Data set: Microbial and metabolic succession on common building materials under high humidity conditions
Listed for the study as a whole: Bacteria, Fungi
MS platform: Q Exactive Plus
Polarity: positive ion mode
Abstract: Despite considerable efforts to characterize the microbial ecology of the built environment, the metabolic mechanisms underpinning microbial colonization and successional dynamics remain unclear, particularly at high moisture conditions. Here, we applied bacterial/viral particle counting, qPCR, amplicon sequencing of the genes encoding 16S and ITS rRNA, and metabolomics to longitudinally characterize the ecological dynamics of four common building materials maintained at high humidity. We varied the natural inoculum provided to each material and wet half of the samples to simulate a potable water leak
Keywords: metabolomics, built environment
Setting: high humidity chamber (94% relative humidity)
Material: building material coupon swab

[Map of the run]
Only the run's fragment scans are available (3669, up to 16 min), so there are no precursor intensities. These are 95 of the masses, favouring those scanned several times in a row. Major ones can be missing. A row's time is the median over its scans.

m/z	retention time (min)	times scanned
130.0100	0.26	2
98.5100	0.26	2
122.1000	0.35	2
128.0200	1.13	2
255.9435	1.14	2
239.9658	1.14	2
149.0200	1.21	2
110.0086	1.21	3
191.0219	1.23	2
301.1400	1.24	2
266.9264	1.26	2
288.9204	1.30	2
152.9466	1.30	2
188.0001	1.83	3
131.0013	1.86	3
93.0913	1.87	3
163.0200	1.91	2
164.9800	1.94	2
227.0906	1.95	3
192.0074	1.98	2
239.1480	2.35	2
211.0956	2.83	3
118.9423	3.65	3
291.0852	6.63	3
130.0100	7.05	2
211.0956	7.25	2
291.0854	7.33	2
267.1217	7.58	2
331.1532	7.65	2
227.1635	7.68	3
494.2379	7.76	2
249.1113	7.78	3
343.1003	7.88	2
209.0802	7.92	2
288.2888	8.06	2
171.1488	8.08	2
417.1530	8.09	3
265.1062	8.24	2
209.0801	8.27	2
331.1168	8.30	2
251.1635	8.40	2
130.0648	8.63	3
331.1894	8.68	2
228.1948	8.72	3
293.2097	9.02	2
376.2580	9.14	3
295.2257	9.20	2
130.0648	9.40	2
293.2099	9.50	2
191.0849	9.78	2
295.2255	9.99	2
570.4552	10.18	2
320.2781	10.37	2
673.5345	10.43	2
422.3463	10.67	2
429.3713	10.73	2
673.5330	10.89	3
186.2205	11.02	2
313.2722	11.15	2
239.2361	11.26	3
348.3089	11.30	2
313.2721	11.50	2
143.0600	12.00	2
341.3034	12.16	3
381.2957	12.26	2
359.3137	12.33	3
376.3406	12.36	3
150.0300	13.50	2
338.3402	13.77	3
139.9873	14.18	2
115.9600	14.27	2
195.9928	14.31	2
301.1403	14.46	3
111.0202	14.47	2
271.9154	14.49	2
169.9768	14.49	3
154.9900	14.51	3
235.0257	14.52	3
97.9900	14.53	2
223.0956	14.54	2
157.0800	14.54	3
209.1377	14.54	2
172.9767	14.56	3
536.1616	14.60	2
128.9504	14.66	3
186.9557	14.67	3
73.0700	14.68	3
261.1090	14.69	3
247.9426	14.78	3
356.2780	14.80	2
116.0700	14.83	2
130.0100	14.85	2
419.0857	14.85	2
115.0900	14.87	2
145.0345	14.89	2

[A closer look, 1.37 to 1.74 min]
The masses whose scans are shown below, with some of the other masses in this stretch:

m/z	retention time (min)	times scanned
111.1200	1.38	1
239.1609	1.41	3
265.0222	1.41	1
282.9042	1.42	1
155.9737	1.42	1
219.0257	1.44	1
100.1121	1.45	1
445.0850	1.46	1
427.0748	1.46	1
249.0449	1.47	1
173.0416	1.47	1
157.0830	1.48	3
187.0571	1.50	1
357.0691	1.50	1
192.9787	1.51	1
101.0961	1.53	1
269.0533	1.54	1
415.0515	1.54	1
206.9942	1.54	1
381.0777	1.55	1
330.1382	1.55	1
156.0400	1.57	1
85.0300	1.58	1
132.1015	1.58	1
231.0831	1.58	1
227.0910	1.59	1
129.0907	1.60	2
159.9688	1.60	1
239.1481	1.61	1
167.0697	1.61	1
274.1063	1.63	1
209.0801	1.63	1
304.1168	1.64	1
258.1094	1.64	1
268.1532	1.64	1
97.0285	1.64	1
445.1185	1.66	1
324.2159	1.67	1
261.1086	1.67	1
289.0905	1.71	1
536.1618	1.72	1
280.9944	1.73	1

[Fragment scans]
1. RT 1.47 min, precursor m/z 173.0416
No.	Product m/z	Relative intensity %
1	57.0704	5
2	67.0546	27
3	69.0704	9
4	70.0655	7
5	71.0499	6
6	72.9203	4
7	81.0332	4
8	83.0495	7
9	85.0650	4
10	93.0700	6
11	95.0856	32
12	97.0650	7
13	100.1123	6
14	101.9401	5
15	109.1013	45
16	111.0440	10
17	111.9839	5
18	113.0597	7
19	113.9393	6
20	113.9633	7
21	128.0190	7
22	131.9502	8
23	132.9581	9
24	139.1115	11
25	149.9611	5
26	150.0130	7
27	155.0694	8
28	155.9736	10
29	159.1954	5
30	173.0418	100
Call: Small ions: 71.0499 C4H7O+.

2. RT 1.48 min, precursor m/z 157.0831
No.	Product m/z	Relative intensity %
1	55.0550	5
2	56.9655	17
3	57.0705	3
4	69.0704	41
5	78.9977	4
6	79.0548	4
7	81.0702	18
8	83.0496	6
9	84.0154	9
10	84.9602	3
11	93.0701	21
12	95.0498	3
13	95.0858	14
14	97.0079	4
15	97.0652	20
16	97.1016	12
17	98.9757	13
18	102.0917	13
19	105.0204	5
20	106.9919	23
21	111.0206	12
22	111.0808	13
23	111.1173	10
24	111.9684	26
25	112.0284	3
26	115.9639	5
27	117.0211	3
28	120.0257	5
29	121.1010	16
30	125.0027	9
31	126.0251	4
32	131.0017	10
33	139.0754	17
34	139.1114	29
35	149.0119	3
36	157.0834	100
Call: Best ion formula, uncertain: C6H14NaO3+.

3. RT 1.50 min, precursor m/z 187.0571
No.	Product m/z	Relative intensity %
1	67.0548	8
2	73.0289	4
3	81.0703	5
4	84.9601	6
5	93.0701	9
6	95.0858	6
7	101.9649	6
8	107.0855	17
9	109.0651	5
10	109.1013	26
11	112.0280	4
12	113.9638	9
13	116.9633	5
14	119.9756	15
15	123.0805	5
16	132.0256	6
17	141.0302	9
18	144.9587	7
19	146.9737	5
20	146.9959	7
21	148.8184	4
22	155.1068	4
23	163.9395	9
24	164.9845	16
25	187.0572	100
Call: The ion is C6H12NaO5+. Another ion of the same compound would help confirm this.

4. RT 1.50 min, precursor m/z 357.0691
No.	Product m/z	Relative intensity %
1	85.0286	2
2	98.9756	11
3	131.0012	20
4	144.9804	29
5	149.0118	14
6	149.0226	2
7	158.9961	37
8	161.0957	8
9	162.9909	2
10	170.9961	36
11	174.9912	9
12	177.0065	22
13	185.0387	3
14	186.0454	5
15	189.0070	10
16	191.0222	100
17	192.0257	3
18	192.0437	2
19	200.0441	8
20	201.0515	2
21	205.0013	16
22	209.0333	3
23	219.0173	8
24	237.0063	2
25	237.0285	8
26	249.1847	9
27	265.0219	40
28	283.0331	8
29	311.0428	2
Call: Likely metal adduct ion.

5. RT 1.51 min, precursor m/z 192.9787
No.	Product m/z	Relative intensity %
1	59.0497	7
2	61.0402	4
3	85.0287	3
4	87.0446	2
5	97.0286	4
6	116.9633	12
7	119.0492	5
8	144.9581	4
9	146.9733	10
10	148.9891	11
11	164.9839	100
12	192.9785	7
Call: Likely inorganic or metal-containing ion.

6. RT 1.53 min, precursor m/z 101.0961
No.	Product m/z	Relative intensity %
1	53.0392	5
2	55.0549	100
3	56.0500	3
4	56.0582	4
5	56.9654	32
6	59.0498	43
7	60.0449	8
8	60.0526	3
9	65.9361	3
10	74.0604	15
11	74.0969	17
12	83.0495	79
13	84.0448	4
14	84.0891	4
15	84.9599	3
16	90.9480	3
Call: Best ion formula, uncertain: C6H13O+. This spectrum alone may not be enough to confirm it.
Candidates for C6H12O [M+H]+, with the chance of each: 3-Hexen-1-ol, CCC=CCCO (0.20); 1-hexen-3-ol, C=CC(O)CCC (0.05); Methyl isobutyl ketone, CC(=O)CC(C)C (0.05); 3-Methyl-1-penten-3-ol, C=CC(C)(O)CC (0.04); other (0.66)
Peak assignments: 53.0392 C4H5+; 55.0549 C4H7+ (C2H6O lost); 59.0498 C3H7O+ (C3H6 lost)

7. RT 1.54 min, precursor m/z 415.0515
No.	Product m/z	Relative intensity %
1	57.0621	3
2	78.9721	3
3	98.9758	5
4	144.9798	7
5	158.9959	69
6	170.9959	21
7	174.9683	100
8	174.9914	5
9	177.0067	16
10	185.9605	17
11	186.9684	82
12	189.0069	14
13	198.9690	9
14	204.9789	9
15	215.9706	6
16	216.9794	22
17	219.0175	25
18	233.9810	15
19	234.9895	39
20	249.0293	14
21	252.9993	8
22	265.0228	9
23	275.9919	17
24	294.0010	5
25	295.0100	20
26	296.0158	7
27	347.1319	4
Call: Probably not a sample metabolite as such: iron adduct ion, FeC10H21N3O11+.

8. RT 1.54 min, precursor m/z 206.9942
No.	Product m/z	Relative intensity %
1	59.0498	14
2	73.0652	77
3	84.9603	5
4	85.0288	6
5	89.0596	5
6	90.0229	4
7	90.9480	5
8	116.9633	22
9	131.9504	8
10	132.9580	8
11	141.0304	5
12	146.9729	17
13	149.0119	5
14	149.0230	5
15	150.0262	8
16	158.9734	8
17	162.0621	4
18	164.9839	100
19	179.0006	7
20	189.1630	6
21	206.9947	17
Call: Likely inorganic or metal-containing ion.

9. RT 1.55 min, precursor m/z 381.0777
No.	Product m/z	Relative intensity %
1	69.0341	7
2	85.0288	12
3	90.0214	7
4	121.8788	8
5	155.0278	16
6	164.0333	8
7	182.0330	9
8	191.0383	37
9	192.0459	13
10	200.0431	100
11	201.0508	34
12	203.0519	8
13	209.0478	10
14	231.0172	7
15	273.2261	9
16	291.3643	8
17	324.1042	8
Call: Small ions: 85.0288 C4H5O2+, 69.0341 C4H5O+. Candidate ion formulas, none certain: C13H21N2O7S2+, score 0.12.

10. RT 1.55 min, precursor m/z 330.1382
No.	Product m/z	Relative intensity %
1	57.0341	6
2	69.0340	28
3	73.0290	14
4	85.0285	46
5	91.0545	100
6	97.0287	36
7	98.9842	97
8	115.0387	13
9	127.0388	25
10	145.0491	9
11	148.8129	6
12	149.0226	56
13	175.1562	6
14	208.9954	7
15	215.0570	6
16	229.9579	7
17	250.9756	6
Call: Best ion formula, uncertain: C11H24NO10+.
Candidates for C11H20O10 [M+NH4]+, with the chance of each: Vicianose, OC1COC(OCC2OC(O)C(O)C(O)C2O)C(O)C1O (0.12); beta-Gal-(1->3)-Ara, OCC1OC(OC2C(O)COC(O)C2O)C(O)C(O)C1O (0.06); 2-O-b-Galactopyranosyl-xylose, OCC1OC(OC2C(O)OCC(O)C2O)C(O)C(O)C1O (0.05); sambubiose, OCC1OC(O)C(OC2OCC(O)C(O)C2O)C(O)C1O (0.05); Galactose-beta-1,4-xylose, OCC1OC(OC2COC(O)C(O)C2O)C(O)C(O)C1O (0.04); other (0.68)
Peak assignments: 57.0341 C3H5O+; 69.0340 C4H5O+; 73.0290 C3H5O2+; 85.0285 C4H5O2+; 91.0545 C7H7+; 97.0287 C5H5O2+; 115.0387 C5H7O3+; 127.0388 C6H7O3+; 145.0491 C6H9O4+; 149.0226 C8H5O3+

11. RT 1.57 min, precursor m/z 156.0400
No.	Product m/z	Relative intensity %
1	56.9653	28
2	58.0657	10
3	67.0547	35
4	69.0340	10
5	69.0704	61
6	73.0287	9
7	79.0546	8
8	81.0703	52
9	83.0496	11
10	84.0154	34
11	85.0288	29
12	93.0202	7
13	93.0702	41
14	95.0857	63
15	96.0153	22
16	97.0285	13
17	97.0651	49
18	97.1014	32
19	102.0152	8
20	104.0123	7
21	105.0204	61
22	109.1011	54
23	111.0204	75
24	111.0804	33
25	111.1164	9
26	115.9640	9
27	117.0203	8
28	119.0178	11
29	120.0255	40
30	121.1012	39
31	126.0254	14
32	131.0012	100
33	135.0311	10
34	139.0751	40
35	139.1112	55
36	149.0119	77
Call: Small ions: 85.0288 C4H5O2+, 73.0287 C3H5O2+.

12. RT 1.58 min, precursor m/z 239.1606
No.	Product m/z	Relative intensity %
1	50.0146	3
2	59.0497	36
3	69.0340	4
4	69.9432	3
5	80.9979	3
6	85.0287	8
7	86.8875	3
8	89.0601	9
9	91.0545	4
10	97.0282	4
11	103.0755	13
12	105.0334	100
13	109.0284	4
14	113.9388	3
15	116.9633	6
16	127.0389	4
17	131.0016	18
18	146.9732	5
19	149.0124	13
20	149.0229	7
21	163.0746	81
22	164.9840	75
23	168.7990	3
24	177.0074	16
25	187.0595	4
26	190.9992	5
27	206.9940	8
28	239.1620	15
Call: Best ion formula, uncertain: C12H24NaO3+. This spectrum alone may not be enough to confirm it. Much of the strong signal is not assigned to this ion.

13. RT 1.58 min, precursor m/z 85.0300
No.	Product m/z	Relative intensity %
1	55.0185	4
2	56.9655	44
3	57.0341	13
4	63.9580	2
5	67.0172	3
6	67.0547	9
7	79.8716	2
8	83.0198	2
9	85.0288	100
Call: Small ions: 57.0341 C3H5O+, 55.0185 C3H3O+.

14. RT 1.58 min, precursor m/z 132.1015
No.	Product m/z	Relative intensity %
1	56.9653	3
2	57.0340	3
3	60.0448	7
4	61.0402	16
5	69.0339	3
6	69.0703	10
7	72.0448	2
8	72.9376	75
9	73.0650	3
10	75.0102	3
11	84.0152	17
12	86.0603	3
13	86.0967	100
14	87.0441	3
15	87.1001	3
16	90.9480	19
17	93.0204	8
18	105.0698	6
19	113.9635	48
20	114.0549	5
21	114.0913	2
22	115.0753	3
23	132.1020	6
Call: C6H14NO2+; most likely C6H13NO2 as [M+H]+. No structure assigned. Much of the strong signal is not assigned to this ion.

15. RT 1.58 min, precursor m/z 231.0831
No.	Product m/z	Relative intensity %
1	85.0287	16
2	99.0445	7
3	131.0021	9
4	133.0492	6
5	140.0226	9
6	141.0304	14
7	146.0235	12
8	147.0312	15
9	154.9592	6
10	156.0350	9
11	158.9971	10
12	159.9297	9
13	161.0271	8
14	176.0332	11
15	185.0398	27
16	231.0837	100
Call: The ion is C8H16NaO6+. This scan alone may not settle the call.

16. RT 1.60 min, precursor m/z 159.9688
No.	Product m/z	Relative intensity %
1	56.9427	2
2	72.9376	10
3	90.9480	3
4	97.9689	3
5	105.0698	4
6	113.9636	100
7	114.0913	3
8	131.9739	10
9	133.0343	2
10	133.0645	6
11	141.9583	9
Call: Likely inorganic or metal-containing ion.

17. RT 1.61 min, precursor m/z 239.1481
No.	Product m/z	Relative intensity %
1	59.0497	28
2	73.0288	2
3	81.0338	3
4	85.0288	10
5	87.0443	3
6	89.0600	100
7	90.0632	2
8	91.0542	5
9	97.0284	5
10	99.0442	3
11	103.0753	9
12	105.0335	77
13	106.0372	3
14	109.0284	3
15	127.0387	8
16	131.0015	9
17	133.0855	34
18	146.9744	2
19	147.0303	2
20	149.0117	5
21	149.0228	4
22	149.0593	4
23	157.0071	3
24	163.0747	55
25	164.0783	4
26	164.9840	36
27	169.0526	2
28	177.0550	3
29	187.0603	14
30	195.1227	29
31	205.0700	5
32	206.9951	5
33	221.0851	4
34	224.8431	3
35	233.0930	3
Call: Tentatively pentaethylene glycol, OCCOCCOCCOCCOCCO (C10H22O6, [M+H]+).
Candidates for C10H22O6 [M+H]+, with the chance of each: pentaethylene glycol, OCCOCCOCCOCCOCCO (0.51); other (0.49)
Peak assignments: 59.0497 C3H7O+; 85.0288 C4H5O2+; 89.0600 C4H9O2+; 91.0542 C7H7+; 97.0284 C5H5O2+; 103.0753 C5H11O2+; 105.0335 C7H5O+; 127.0387 C6H7O3+; 133.0855 C6H13O3+; 195.1227 C8H19O5+ (C2H4O lost)

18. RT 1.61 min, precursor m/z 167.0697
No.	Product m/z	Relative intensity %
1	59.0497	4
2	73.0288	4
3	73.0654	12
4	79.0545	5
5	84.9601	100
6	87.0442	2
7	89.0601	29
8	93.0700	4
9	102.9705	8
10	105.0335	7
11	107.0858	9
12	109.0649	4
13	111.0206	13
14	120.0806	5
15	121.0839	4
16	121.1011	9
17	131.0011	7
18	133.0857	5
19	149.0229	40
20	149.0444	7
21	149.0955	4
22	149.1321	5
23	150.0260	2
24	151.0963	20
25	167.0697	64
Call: C9H11O3+; most likely C9H10O3 as [M+H]+. No structure assigned. Much of the strong signal is not assigned to this ion.

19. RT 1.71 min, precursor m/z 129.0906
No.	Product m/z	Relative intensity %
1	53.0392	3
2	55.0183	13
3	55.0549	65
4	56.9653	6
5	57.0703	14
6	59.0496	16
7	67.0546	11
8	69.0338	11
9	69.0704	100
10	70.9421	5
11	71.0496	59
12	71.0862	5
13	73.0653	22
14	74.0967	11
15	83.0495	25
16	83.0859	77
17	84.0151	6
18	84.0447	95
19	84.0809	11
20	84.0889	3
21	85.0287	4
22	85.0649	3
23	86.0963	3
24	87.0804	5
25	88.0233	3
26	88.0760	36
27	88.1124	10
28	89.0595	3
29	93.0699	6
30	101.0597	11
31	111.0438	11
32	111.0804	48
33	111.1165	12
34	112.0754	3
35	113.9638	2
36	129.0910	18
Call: Neutral losses: H2O to 111.0804, CH2O2 to 83.0859, C2H6O to 83.0495, C2H4O2 to 69.0704. Small ions: 88.0760 C4H10NO+, 84.0809 C5H10N+, 84.0447 C4H6NO+, 83.0859 C6H11+, 83.0495 C5H7O+, 73.0653 C4H9O+, 71.0496 C4H7O+, 69.0704 C5H9+, 69.0338 C4H5O+, 67.0546 C5H7+, 59.0496 C3H7O+, 57.0703 C4H9+, 55.0549 C4H7+, 55.0183 C3H3O+. Commonly read as 84.0447 (glutamate or glutamine fragment), though other structures fit.

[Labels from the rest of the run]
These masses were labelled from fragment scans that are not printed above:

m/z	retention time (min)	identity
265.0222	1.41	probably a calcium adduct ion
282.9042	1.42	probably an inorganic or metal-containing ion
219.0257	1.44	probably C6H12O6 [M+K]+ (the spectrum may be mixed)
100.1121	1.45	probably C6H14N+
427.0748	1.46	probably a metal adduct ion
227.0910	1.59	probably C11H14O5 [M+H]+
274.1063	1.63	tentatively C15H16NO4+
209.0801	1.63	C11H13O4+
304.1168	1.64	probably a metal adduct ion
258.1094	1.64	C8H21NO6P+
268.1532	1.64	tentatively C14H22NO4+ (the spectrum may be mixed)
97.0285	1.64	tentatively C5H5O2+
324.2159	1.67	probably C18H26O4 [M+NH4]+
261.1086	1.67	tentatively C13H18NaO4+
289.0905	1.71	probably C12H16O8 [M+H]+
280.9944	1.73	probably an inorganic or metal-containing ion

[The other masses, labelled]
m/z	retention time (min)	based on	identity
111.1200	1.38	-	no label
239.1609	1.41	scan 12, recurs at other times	tentatively C12H24NaO3+ (the spectrum may be mixed) (perhaps background, or a peak's tail)
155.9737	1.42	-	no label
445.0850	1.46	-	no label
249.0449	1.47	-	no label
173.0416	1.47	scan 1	no label
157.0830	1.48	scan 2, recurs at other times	tentatively C6H14NaO3+ (perhaps background, or a peak's tail)
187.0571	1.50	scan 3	probably C6H12NaO5+
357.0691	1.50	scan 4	probably a metal adduct ion
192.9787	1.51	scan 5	probably an inorganic or metal-containing ion
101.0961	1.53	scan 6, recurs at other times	tentatively C6H13O+ (perhaps background, or a peak's tail)
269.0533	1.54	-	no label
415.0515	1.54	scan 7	probably an iron adduct ion
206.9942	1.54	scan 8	probably an inorganic or metal-containing ion
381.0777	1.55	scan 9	no label
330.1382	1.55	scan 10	tentatively C11H24NO10+
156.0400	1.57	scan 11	no label
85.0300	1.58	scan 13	no label
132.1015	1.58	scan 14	probably C6H13NO2 [M+H]+ (the spectrum may be mixed)
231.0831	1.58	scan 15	probably C8H16NaO6+
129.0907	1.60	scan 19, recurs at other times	no label (perhaps background, or a peak's tail)
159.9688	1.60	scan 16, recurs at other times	probably an inorganic or metal-containing ion (perhaps background, or a peak's tail)
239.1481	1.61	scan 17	tentatively pentaethylene glycol, C10H22O6 [M+H]+, usually a lab contaminant
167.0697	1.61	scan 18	probably C9H10O3 [M+H]+ (the spectrum may be mixed)
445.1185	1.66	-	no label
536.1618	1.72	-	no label